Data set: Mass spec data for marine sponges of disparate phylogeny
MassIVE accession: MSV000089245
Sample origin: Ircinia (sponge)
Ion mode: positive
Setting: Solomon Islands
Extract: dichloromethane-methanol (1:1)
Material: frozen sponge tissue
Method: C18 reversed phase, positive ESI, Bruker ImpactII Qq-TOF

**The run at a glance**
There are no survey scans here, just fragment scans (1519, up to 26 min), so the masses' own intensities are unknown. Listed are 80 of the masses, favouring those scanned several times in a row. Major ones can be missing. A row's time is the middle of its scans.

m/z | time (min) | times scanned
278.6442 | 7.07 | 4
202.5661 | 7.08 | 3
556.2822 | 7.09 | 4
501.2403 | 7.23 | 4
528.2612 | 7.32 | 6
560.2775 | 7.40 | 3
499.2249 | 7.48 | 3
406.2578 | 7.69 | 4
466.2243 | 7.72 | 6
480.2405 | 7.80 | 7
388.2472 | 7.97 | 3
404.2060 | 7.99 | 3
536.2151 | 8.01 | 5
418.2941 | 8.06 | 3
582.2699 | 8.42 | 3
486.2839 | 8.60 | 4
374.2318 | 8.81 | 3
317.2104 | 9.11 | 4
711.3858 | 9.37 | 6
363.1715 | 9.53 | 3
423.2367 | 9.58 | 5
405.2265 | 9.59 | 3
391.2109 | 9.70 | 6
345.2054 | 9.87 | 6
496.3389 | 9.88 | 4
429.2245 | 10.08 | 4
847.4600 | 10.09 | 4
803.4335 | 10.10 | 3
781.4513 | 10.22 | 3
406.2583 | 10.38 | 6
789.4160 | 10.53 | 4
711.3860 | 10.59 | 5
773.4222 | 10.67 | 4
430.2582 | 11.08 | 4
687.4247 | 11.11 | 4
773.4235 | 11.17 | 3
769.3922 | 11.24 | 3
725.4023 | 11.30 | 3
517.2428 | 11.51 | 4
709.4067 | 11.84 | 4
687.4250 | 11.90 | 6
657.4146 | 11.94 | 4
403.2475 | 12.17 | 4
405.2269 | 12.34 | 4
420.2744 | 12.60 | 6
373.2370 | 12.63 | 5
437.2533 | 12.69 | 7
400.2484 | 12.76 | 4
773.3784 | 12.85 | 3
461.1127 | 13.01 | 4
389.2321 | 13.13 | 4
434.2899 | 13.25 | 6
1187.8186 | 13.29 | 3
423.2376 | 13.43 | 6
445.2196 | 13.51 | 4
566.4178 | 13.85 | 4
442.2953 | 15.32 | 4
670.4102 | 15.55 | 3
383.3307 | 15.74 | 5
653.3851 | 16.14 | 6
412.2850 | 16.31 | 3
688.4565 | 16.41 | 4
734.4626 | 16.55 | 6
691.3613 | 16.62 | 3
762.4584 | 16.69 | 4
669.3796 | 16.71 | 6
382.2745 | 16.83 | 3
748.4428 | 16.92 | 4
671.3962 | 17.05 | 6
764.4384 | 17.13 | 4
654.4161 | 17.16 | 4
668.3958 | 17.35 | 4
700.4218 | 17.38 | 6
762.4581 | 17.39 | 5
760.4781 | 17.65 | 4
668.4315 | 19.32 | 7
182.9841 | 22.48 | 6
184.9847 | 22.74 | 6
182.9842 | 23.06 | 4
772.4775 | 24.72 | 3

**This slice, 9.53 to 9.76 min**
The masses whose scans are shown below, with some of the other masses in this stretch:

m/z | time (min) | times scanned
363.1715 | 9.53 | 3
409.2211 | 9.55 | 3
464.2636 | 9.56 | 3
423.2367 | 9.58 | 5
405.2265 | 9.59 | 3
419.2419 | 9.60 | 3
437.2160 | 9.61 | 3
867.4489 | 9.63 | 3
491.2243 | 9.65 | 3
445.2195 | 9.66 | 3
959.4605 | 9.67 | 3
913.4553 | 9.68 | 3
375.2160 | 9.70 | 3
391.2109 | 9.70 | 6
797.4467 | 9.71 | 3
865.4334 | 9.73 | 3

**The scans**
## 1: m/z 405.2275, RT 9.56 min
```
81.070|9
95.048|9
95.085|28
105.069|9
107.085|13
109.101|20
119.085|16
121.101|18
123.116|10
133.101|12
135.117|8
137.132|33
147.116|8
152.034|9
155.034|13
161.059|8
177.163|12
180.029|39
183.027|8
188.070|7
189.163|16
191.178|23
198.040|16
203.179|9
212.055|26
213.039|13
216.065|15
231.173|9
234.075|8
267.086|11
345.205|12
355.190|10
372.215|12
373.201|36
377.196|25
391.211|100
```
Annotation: Ion C23H33O6+, likely [M+H]+ of C23H32O6; structure open. Confidence 0.79.
Peaks:
- 391.211 = C22H31O6+ (loss of CH2)
- 377.196 = C21H29O6+ (loss of C2H4)
- 373.201 = C22H29O5+ (loss of CH4O)
- 355.190 = C22H27O4+
- 345.205 = C21H29O4+ (loss of C2H4O2)
- 267.086 = C13H15O6+ (loss of C10H18)
- 231.173 = C16H23O+ (loss of C7H10O5)
- 213.039 = C9H9O6+ (loss of C14H24)
- 203.179 = C15H23+
- 191.178 = C14H23+
- 189.163 = C14H21+
- 183.027 = C8H7O5+
- 161.059 = C10H9O2+
- 155.034 = C7H7O4+
- 147.116 = C11H15+
- 135.117 = C10H15+
- 133.101 = C10H13+
- 123.116 = C9H15+
- 121.101 = C9H13+
- 119.085 = C9H11+
- 109.101 = C8H13+
- 107.085 = C8H11+
- 105.069 = C8H9+
- 95.085 = C7H11+
- 95.048 = C6H7O+
- 81.070 = C6H9+

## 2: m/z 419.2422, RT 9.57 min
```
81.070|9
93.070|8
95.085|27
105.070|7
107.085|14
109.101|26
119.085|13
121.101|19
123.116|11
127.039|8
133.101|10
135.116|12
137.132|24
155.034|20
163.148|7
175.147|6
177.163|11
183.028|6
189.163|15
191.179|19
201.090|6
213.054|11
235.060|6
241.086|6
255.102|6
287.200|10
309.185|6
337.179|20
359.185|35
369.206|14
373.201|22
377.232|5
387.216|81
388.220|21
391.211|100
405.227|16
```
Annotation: Ion C24H35O6+, likely [M+H]+ of C24H34O6; structure open. Confidence 0.83.
Peaks:
- 405.227 = C23H33O6+ (loss of CH2)
- 391.211 = C22H31O6+ (loss of C2H4)
- 387.216 = C23H31O5+ (loss of CH4O)
- 377.232 = C22H33O5+ (loss of C2H2O)
- 373.201 = C22H29O5+ (loss of C2H6O)
- 369.206 = C23H29O4+
- 359.185 = C21H27O5+ (loss of C3H8O)
- 337.179 = C22H25O3+
- 309.185 = C21H25O2+
- 287.200 = C19H27O2+ (loss of C5H8O4)
- 235.060 = C12H11O5+ (loss of C12H24O)
- 213.054 = C13H9O3+
- 201.090 = C13H13O2+
- 191.179 = C14H23+
- 189.163 = C14H21+
- 183.028 = C8H7O5+
- 175.147 = C13H19+
- 163.148 = C12H19+
- 155.034 = C7H7O4+
- 135.116 = C10H15+
- 133.101 = C10H13+
- 127.039 = C6H7O3+
- 123.116 = C9H15+
- 121.101 = C9H13+
- 119.085 = C9H11+
- 109.101 = C8H13+
- 107.085 = C8H11+
- 105.070 = C8H9+
- 95.085 = C7H11+
- 93.070 = C7H9+
- 81.070 = C6H9+

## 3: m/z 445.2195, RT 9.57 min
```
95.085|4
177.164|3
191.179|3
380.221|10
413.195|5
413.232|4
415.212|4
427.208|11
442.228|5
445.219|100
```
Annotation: Tentative composition C23H34NaO7+. Confidence 0.52.
Peaks:
- 445.219 = C23H34NaO7+ precursor
- 427.208 = C23H32NaO6+ (loss of H2O)
- 415.212 = C22H32NaO6+ (loss of CH2O)
- 413.195 = C22H30NaO6+ (loss of CH4O)
- 191.179 = C14H23+
- 95.085 = C7H11+

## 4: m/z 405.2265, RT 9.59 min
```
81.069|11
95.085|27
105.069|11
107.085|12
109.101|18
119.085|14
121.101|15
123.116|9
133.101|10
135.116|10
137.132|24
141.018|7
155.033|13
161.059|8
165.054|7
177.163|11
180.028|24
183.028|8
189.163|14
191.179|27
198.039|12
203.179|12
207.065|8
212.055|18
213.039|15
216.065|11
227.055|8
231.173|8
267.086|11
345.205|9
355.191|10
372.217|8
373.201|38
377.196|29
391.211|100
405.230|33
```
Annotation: Ion C23H33O6+, likely [M+H]+ of C23H32O6; structure open. Confidence 0.79.
Peaks:
- 405.230 = C23H33O6+ precursor
- 391.211 = C22H31O6+ (loss of CH2)
- 377.196 = C21H29O6+ (loss of C2H4)
- 373.201 = C22H29O5+ (loss of CH4O)
- 355.191 = C22H27O4+
- 345.205 = C21H29O4+ (loss of C2H4O2)
- 267.086 = C13H15O6+ (loss of C10H18)
- 231.173 = C16H23O+ (loss of C7H10O5)
- 227.055 = C10H11O6+ (loss of C13H22)
- 213.039 = C9H9O6+ (loss of C14H24)
- 207.065 = C11H11O4+ (loss of C12H22O2)
- 203.179 = C15H23+
- 191.179 = C14H23+
- 189.163 = C14H21+
- 183.028 = C8H7O5+
- 165.054 = C9H9O3+
- 161.059 = C10H9O2+
- 155.033 = C7H7O4+
- 141.018 = C6H5O4+
- 135.116 = C10H15+
- 133.101 = C10H13+
- 123.116 = C9H15+
- 121.101 = C9H13+
- 119.085 = C9H11+
- 109.101 = C8H13+
- 107.085 = C8H11+
- 105.069 = C8H9+
- 95.085 = C7H11+
- 81.069 = C6H9+

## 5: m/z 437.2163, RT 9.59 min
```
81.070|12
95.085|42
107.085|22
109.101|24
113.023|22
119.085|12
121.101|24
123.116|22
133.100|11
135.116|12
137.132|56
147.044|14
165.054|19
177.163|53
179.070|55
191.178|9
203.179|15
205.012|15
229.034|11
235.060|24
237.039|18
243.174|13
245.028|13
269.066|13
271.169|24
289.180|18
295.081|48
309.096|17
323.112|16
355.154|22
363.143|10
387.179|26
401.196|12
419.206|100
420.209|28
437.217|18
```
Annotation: Ion C23H33O8+, likely [M+H]+ of C23H32O8; structure open. Confidence 0.85.
Peaks:
- 437.217 = C23H33O8+ precursor
- 419.206 = C23H31O7+ (loss of H2O)
- 401.196 = C23H29O6+ (loss of 2 H2O)
- 387.179 = C22H27O6+
- 363.143 = C19H23O7+ (loss of C4H10O)
- 355.154 = C21H23O5+
- 323.112 = C16H19O7+ (loss of C7H14O)
- 309.096 = C15H17O7+ (loss of C8H16O)
- 295.081 = C14H15O7+ (loss of C9H18O)
- 289.180 = C18H25O3+ (loss of C5H8O5)
- 271.169 = C18H23O2+ (loss of C5H10O6)
- 269.066 = C12H13O7+ (loss of C11H20O)
- 245.028 = C9H9O8+ (loss of C14H24)
- 243.174 = C17H23O+ (loss of C6H10O7)
- 237.039 = C11H9O6+
- 235.060 = C12H11O5+
- 229.034 = C9H9O7+
- 203.179 = C15H23+
- 191.178 = C14H23+
- 179.070 = C10H11O3+
- 165.054 = C9H9O3+
- 147.044 = C9H7O2+
- 135.116 = C10H15+
- 133.100 = C10H13+
- 123.116 = C9H15+
- 121.101 = C9H13+
- 119.085 = C9H11+
- 113.023 = C5H5O3+
- 109.101 = C8H13+
- 107.085 = C8H11+
- 95.085 = C7H11+
- 81.070 = C6H9+

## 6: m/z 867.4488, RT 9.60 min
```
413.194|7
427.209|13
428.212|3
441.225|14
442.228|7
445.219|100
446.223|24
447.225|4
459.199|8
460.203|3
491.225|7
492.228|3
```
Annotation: Tentative composition C46H68NaO14+. Confidence 0.51.

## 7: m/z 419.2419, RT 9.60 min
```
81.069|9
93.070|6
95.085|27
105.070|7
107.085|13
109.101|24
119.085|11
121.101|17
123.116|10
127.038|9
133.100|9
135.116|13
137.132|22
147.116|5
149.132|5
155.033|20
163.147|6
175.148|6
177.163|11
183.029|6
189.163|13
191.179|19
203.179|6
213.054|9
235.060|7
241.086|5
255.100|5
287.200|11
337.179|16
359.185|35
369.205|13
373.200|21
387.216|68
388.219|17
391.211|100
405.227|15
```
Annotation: Ion C24H35O6+, likely [M+H]+ of C24H34O6; structure open. Confidence 0.83.
Peaks:
- 405.227 = C23H33O6+ (loss of CH2)
- 391.211 = C22H31O6+ (loss of C2H4)
- 387.216 = C23H31O5+ (loss of CH4O)
- 373.200 = C22H29O5+ (loss of C2H6O)
- 369.205 = C23H29O4+
- 359.185 = C21H27O5+ (loss of C3H8O)
- 337.179 = C22H25O3+
- 287.200 = C19H27O2+ (loss of C5H8O4)
- 235.060 = C12H11O5+ (loss of C12H24O)
- 213.054 = C13H9O3+
- 203.179 = C15H23+
- 191.179 = C14H23+
- 189.163 = C14H21+
- 183.029 = C8H7O5+
- 175.148 = C13H19+
- 163.147 = C12H19+
- 155.033 = C7H7O4+
- 149.132 = C11H17+
- 147.116 = C11H15+
- 135.116 = C10H15+
- 133.100 = C10H13+
- 127.038 = C6H7O3+
- 123.116 = C9H15+
- 121.101 = C9H13+
- 119.085 = C9H11+
- 109.101 = C8H13+
- 107.085 = C8H11+
- 105.070 = C8H9+
- 95.085 = C7H11+
- 93.070 = C7H9+
- 81.069 = C6H9+

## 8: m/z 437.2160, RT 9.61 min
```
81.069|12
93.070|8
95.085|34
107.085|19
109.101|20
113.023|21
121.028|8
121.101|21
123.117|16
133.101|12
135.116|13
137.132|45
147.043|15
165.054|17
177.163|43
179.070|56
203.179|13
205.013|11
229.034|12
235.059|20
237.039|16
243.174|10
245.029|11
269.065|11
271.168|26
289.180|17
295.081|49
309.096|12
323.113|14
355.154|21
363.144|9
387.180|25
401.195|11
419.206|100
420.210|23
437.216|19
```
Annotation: Ion C23H33O8+, likely [M+H]+ of C23H32O8; structure open. Confidence 0.85.
Peaks:
- 437.216 = C23H33O8+ precursor
- 419.206 = C23H31O7+ (loss of H2O)
- 401.195 = C23H29O6+ (loss of 2 H2O)
- 387.180 = C22H27O6+
- 363.144 = C19H23O7+ (loss of C4H10O)
- 355.154 = C21H23O5+
- 323.113 = C16H19O7+ (loss of C7H14O)
- 309.096 = C15H17O7+ (loss of C8H16O)
- 295.081 = C14H15O7+ (loss of C9H18O)
- 289.180 = C18H25O3+ (loss of C5H8O5)
- 271.168 = C18H23O2+ (loss of C5H10O6)
- 269.065 = C12H13O7+ (loss of C11H20O)
- 245.029 = C9H9O8+ (loss of C14H24)
- 243.174 = C17H23O+ (loss of C6H10O7)
- 237.039 = C11H9O6+
- 235.059 = C12H11O5+
- 229.034 = C9H9O7+
- 203.179 = C15H23+
- 179.070 = C10H11O3+
- 165.054 = C9H9O3+
- 147.043 = C9H7O2+
- 135.116 = C10H15+
- 133.101 = C10H13+
- 123.117 = C9H15+
- 121.101 = C9H13+
- 121.028 = C7H5O2+
- 113.023 = C5H5O3+
- 109.101 = C8H13+
- 107.085 = C8H11+
- 95.085 = C7H11+
- 93.070 = C7H9+
- 81.069 = C6H9+

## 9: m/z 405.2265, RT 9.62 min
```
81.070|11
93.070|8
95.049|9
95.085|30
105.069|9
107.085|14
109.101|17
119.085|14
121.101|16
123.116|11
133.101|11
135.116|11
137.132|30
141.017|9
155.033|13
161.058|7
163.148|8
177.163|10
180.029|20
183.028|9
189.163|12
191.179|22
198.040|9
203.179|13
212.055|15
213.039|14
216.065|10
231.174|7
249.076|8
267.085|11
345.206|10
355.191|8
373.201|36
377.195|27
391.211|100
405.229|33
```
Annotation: Ion C23H33O6+, likely [M+H]+ of C23H32O6; structure open. Confidence 0.79.
Peaks:
- 405.229 = C23H33O6+ precursor
- 391.211 = C22H31O6+ (loss of CH2)
- 377.195 = C21H29O6+ (loss of C2H4)
- 373.201 = C22H29O5+ (loss of CH4O)
- 355.191 = C22H27O4+
- 345.206 = C21H29O4+ (loss of C2H4O2)
- 267.085 = C13H15O6+ (loss of C10H18)
- 249.076 = C13H13O5+ (loss of C10H20O)
- 231.174 = C16H23O+ (loss of C7H10O5)
- 213.039 = C9H9O6+ (loss of C14H24)
- 203.179 = C15H23+
- 191.179 = C14H23+
- 189.163 = C14H21+
- 183.028 = C8H7O5+
- 163.148 = C12H19+
- 161.058 = C10H9O2+
- 155.033 = C7H7O4+
- 141.017 = C6H5O4+
- 135.116 = C10H15+
- 133.101 = C10H13+
- 123.116 = C9H15+
- 121.101 = C9H13+
- 119.085 = C9H11+
- 109.101 = C8H13+
- 107.085 = C8H11+
- 105.069 = C8H9+
- 95.085 = C7H11+
- 95.049 = C6H7O+
- 93.070 = C7H9+
- 81.070 = C6H9+

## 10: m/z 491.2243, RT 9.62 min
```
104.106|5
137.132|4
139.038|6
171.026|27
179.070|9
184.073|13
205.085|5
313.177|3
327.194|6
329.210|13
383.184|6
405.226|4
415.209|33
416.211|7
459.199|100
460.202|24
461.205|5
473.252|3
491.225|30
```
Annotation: Tentative composition C24H36NaO9+. Confidence 0.65.
Peaks:
- 491.225 = C24H36NaO9+ precursor
- 459.199 = C23H32NaO8+ (loss of CH4O)
- 205.085 = C12H13O3+
- 179.070 = C10H11O3+
- 171.026 = C5H8NaO5+
- 139.038 = C7H7O3+

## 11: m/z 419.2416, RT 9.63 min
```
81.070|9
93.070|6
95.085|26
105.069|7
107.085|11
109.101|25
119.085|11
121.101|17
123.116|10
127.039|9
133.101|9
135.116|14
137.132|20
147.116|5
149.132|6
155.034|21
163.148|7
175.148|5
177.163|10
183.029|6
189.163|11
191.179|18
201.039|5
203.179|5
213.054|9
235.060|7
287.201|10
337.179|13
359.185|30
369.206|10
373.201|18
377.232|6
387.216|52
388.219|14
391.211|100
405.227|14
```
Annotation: Ion C24H35O6+, likely [M+H]+ of C24H34O6; structure open. Confidence 0.83.
Peaks:
- 405.227 = C23H33O6+ (loss of CH2)
- 391.211 = C22H31O6+ (loss of C2H4)
- 387.216 = C23H31O5+ (loss of CH4O)
- 377.232 = C22H33O5+ (loss of C2H2O)
- 373.201 = C22H29O5+ (loss of C2H6O)
- 369.206 = C23H29O4+
- 359.185 = C21H27O5+ (loss of C3H8O)
- 337.179 = C22H25O3+
- 287.201 = C19H27O2+ (loss of C5H8O4)
- 235.060 = C12H11O5+ (loss of C12H24O)
- 213.054 = C13H9O3+
- 203.179 = C15H23+
- 201.039 = C8H9O6+
- 191.179 = C14H23+
- 189.163 = C14H21+
- 183.029 = C8H7O5+
- 175.148 = C13H19+
- 163.148 = C12H19+
- 155.034 = C7H7O4+
- 149.132 = C11H17+
- 147.116 = C11H15+
- 135.116 = C10H15+
- 133.101 = C10H13+
- 127.039 = C6H7O3+
- 123.116 = C9H15+
- 121.101 = C9H13+
- 119.085 = C9H11+
- 109.101 = C8H13+
- 107.085 = C8H11+
- 105.069 = C8H9+
- 95.085 = C7H11+
- 93.070 = C7H9+
- 81.070 = C6H9+

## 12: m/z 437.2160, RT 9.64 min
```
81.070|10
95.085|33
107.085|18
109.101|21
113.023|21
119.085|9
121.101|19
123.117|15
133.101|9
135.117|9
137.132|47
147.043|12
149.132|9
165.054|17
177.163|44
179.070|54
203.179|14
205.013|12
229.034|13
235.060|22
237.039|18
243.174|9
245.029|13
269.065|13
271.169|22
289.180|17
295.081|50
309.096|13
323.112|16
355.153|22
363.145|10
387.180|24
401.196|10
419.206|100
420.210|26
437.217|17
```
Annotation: Ion C23H33O8+, likely [M+H]+ of C23H32O8; structure open. Confidence 0.85.
Peaks:
- 437.217 = C23H33O8+ precursor
- 419.206 = C23H31O7+ (loss of H2O)
- 401.196 = C23H29O6+ (loss of 2 H2O)
- 387.180 = C22H27O6+
- 363.145 = C19H23O7+ (loss of C4H10O)
- 355.153 = C21H23O5+
- 323.112 = C16H19O7+ (loss of C7H14O)
- 309.096 = C15H17O7+ (loss of C8H16O)
- 295.081 = C14H15O7+ (loss of C9H18O)
- 289.180 = C18H25O3+ (loss of C5H8O5)
- 271.169 = C18H23O2+ (loss of C5H10O6)
- 269.065 = C12H13O7+ (loss of C11H20O)
- 245.029 = C9H9O8+ (loss of C14H24)
- 243.174 = C17H23O+ (loss of C6H10O7)
- 237.039 = C11H9O6+
- 235.060 = C12H11O5+
- 229.034 = C9H9O7+
- 203.179 = C15H23+
- 179.070 = C10H11O3+
- 165.054 = C9H9O3+
- 149.132 = C11H17+
- 147.043 = C9H7O2+
- 135.117 = C10H15+
- 133.101 = C10H13+
- 123.117 = C9H15+
- 121.101 = C9H13+
- 119.085 = C9H11+
- 113.023 = C5H5O3+
- 109.101 = C8H13+
- 107.085 = C8H11+
- 95.085 = C7H11+
- 81.070 = C6H9+

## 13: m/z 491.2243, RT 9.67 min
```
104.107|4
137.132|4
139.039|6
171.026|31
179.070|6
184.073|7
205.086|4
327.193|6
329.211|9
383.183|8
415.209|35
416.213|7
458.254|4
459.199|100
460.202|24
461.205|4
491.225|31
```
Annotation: Tentative composition C24H36NaO9+. Confidence 0.65.
Peaks:
- 491.225 = C24H36NaO9+ precursor
- 459.199 = C23H32NaO8+ (loss of CH4O)
- 329.211 = C21H29O3+ (loss of C3H7NaO6)
- 205.086 = C12H13O3+
- 179.070 = C10H11O3+
- 171.026 = C5H8NaO5+
- 139.039 = C7H7O3+

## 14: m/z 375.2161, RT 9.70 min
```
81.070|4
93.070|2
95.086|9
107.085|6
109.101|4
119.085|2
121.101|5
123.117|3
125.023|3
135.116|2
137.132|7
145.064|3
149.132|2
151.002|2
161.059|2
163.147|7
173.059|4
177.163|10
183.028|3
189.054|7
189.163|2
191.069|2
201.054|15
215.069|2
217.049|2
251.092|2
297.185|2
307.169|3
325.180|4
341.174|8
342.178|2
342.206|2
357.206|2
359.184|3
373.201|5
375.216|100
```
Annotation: The ion is C22H31O5+. Confidence 1.00.
Peaks:
- 375.216 = C22H31O5+ precursor
- 359.184 = C21H27O5+ (loss of CH4)
- 357.206 = C22H29O4+ (loss of H2O)
- 341.174 = C21H25O4+
- 325.180 = C21H25O3+
- 307.169 = C21H23O2+
- 297.185 = C20H25O2+ (loss of C2H6O3)
- 251.092 = C13H15O5+ (loss of C9H16)
- 217.049 = C12H9O4+ (loss of C10H22O)
- 215.069 = C13H11O3+ (loss of C9H20O2)
- 201.054 = C12H9O3+ (loss of C10H22O2)
- 191.069 = C11H11O3+ (loss of C11H20O2)
- 189.163 = C14H21+ (loss of C8H10O5)
- 189.054 = C11H9O3+ (loss of C11H22O2)
- 183.028 = C8H7O5+ (loss of C14H24)
- 173.059 = C11H9O2+
- 163.147 = C12H19+
- 161.059 = C10H9O2+
- 149.132 = C11H17+
- 145.064 = C10H9O+
- 135.116 = C10H15+
- 125.023 = C6H5O3+
- 123.117 = C9H15+
- 121.101 = C9H13+
- 119.085 = C9H11+
- 109.101 = C8H13+
- 107.085 = C8H11+
- 95.086 = C7H11+
- 93.070 = C7H9+
- 81.070 = C6H9+

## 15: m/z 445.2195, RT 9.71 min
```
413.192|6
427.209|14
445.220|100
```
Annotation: Tentative composition C23H34NaO7+. This scan alone may not settle the call. Confidence 0.86.
Peaks:
- 445.220 = C23H34NaO7+ precursor
- 427.209 = C23H32NaO6+ (loss of H2O)
- 413.192 = C22H30NaO6+ (loss of CH4O)
Chance of each structure for C23H34O7 [M+Na]+:
- COCC1C(=O)C23C(O)CC4C(C)(COC(C)=O)CCCC4(C)C2C(=O)CC1C3O (0.12)
- CC(=O)CCC1C(=O)C23C(O)CC4C(C)(CO)CCCC4(C)C2C(=O)C(O)C1C3O (0.03)
- other (0.85)

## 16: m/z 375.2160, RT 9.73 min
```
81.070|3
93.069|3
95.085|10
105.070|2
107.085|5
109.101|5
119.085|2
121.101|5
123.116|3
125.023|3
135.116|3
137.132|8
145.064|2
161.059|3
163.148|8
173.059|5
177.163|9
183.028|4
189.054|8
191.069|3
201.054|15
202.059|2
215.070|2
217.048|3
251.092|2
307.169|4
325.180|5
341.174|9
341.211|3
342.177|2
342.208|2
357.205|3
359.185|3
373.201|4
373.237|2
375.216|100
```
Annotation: The ion is C22H31O5+. Confidence 1.00.
Peaks:
- 375.216 = C22H31O5+ precursor
- 359.185 = C21H27O5+ (loss of CH4)
- 357.205 = C22H29O4+ (loss of H2O)
- 341.174 = C21H25O4+
- 325.180 = C21H25O3+
- 307.169 = C21H23O2+
- 251.092 = C13H15O5+ (loss of C9H16)
- 217.048 = C12H9O4+ (loss of C10H22O)
- 215.070 = C13H11O3+ (loss of C9H20O2)
- 201.054 = C12H9O3+ (loss of C10H22O2)
- 191.069 = C11H11O3+ (loss of C11H20O2)
- 189.054 = C11H9O3+ (loss of C11H22O2)
- 183.028 = C8H7O5+ (loss of C14H24)
- 173.059 = C11H9O2+
- 163.148 = C12H19+
- 161.059 = C10H9O2+
- 145.064 = C10H9O+
- 135.116 = C10H15+
- 125.023 = C6H5O3+
- 123.116 = C9H15+
- 121.101 = C9H13+
- 119.085 = C9H11+
- 109.101 = C8H13+
- 107.085 = C8H11+
- 105.070 = C8H9+
- 95.085 = C7H11+
- 93.069 = C7H9+
- 81.070 = C6H9+

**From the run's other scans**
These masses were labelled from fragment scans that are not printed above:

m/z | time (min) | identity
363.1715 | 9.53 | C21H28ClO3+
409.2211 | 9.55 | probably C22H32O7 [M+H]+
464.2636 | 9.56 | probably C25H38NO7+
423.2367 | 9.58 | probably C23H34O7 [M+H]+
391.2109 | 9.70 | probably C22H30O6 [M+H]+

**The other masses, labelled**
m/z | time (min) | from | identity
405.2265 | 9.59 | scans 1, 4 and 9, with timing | probably [M+H-H2O]+ of the molecule that gives 423.2367 (C23H34O7)
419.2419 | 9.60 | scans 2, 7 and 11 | probably C24H34O6 [M+H]+
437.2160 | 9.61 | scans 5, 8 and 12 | probably C23H32O8 [M+H]+
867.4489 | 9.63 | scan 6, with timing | probably [2M+Na]+ of the molecule that gives 423.2367 (C23H34O7)
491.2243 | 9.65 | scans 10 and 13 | tentatively C24H36NaO9+
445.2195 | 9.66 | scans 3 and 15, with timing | probably [M+Na]+ of the molecule that gives 423.2367 (C23H34O7)
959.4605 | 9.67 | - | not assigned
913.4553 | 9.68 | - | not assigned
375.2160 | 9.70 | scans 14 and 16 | C22H31O5+
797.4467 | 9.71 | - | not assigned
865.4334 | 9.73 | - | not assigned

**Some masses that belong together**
- At 9.58 min, 4 masses probably come from one molecule, C23H34O7: 423.2367 [M+H]+, 445.2195 [M+Na]+, 405.2265 [M+H-H2O]+ and 867.4489 [2M+Na]+.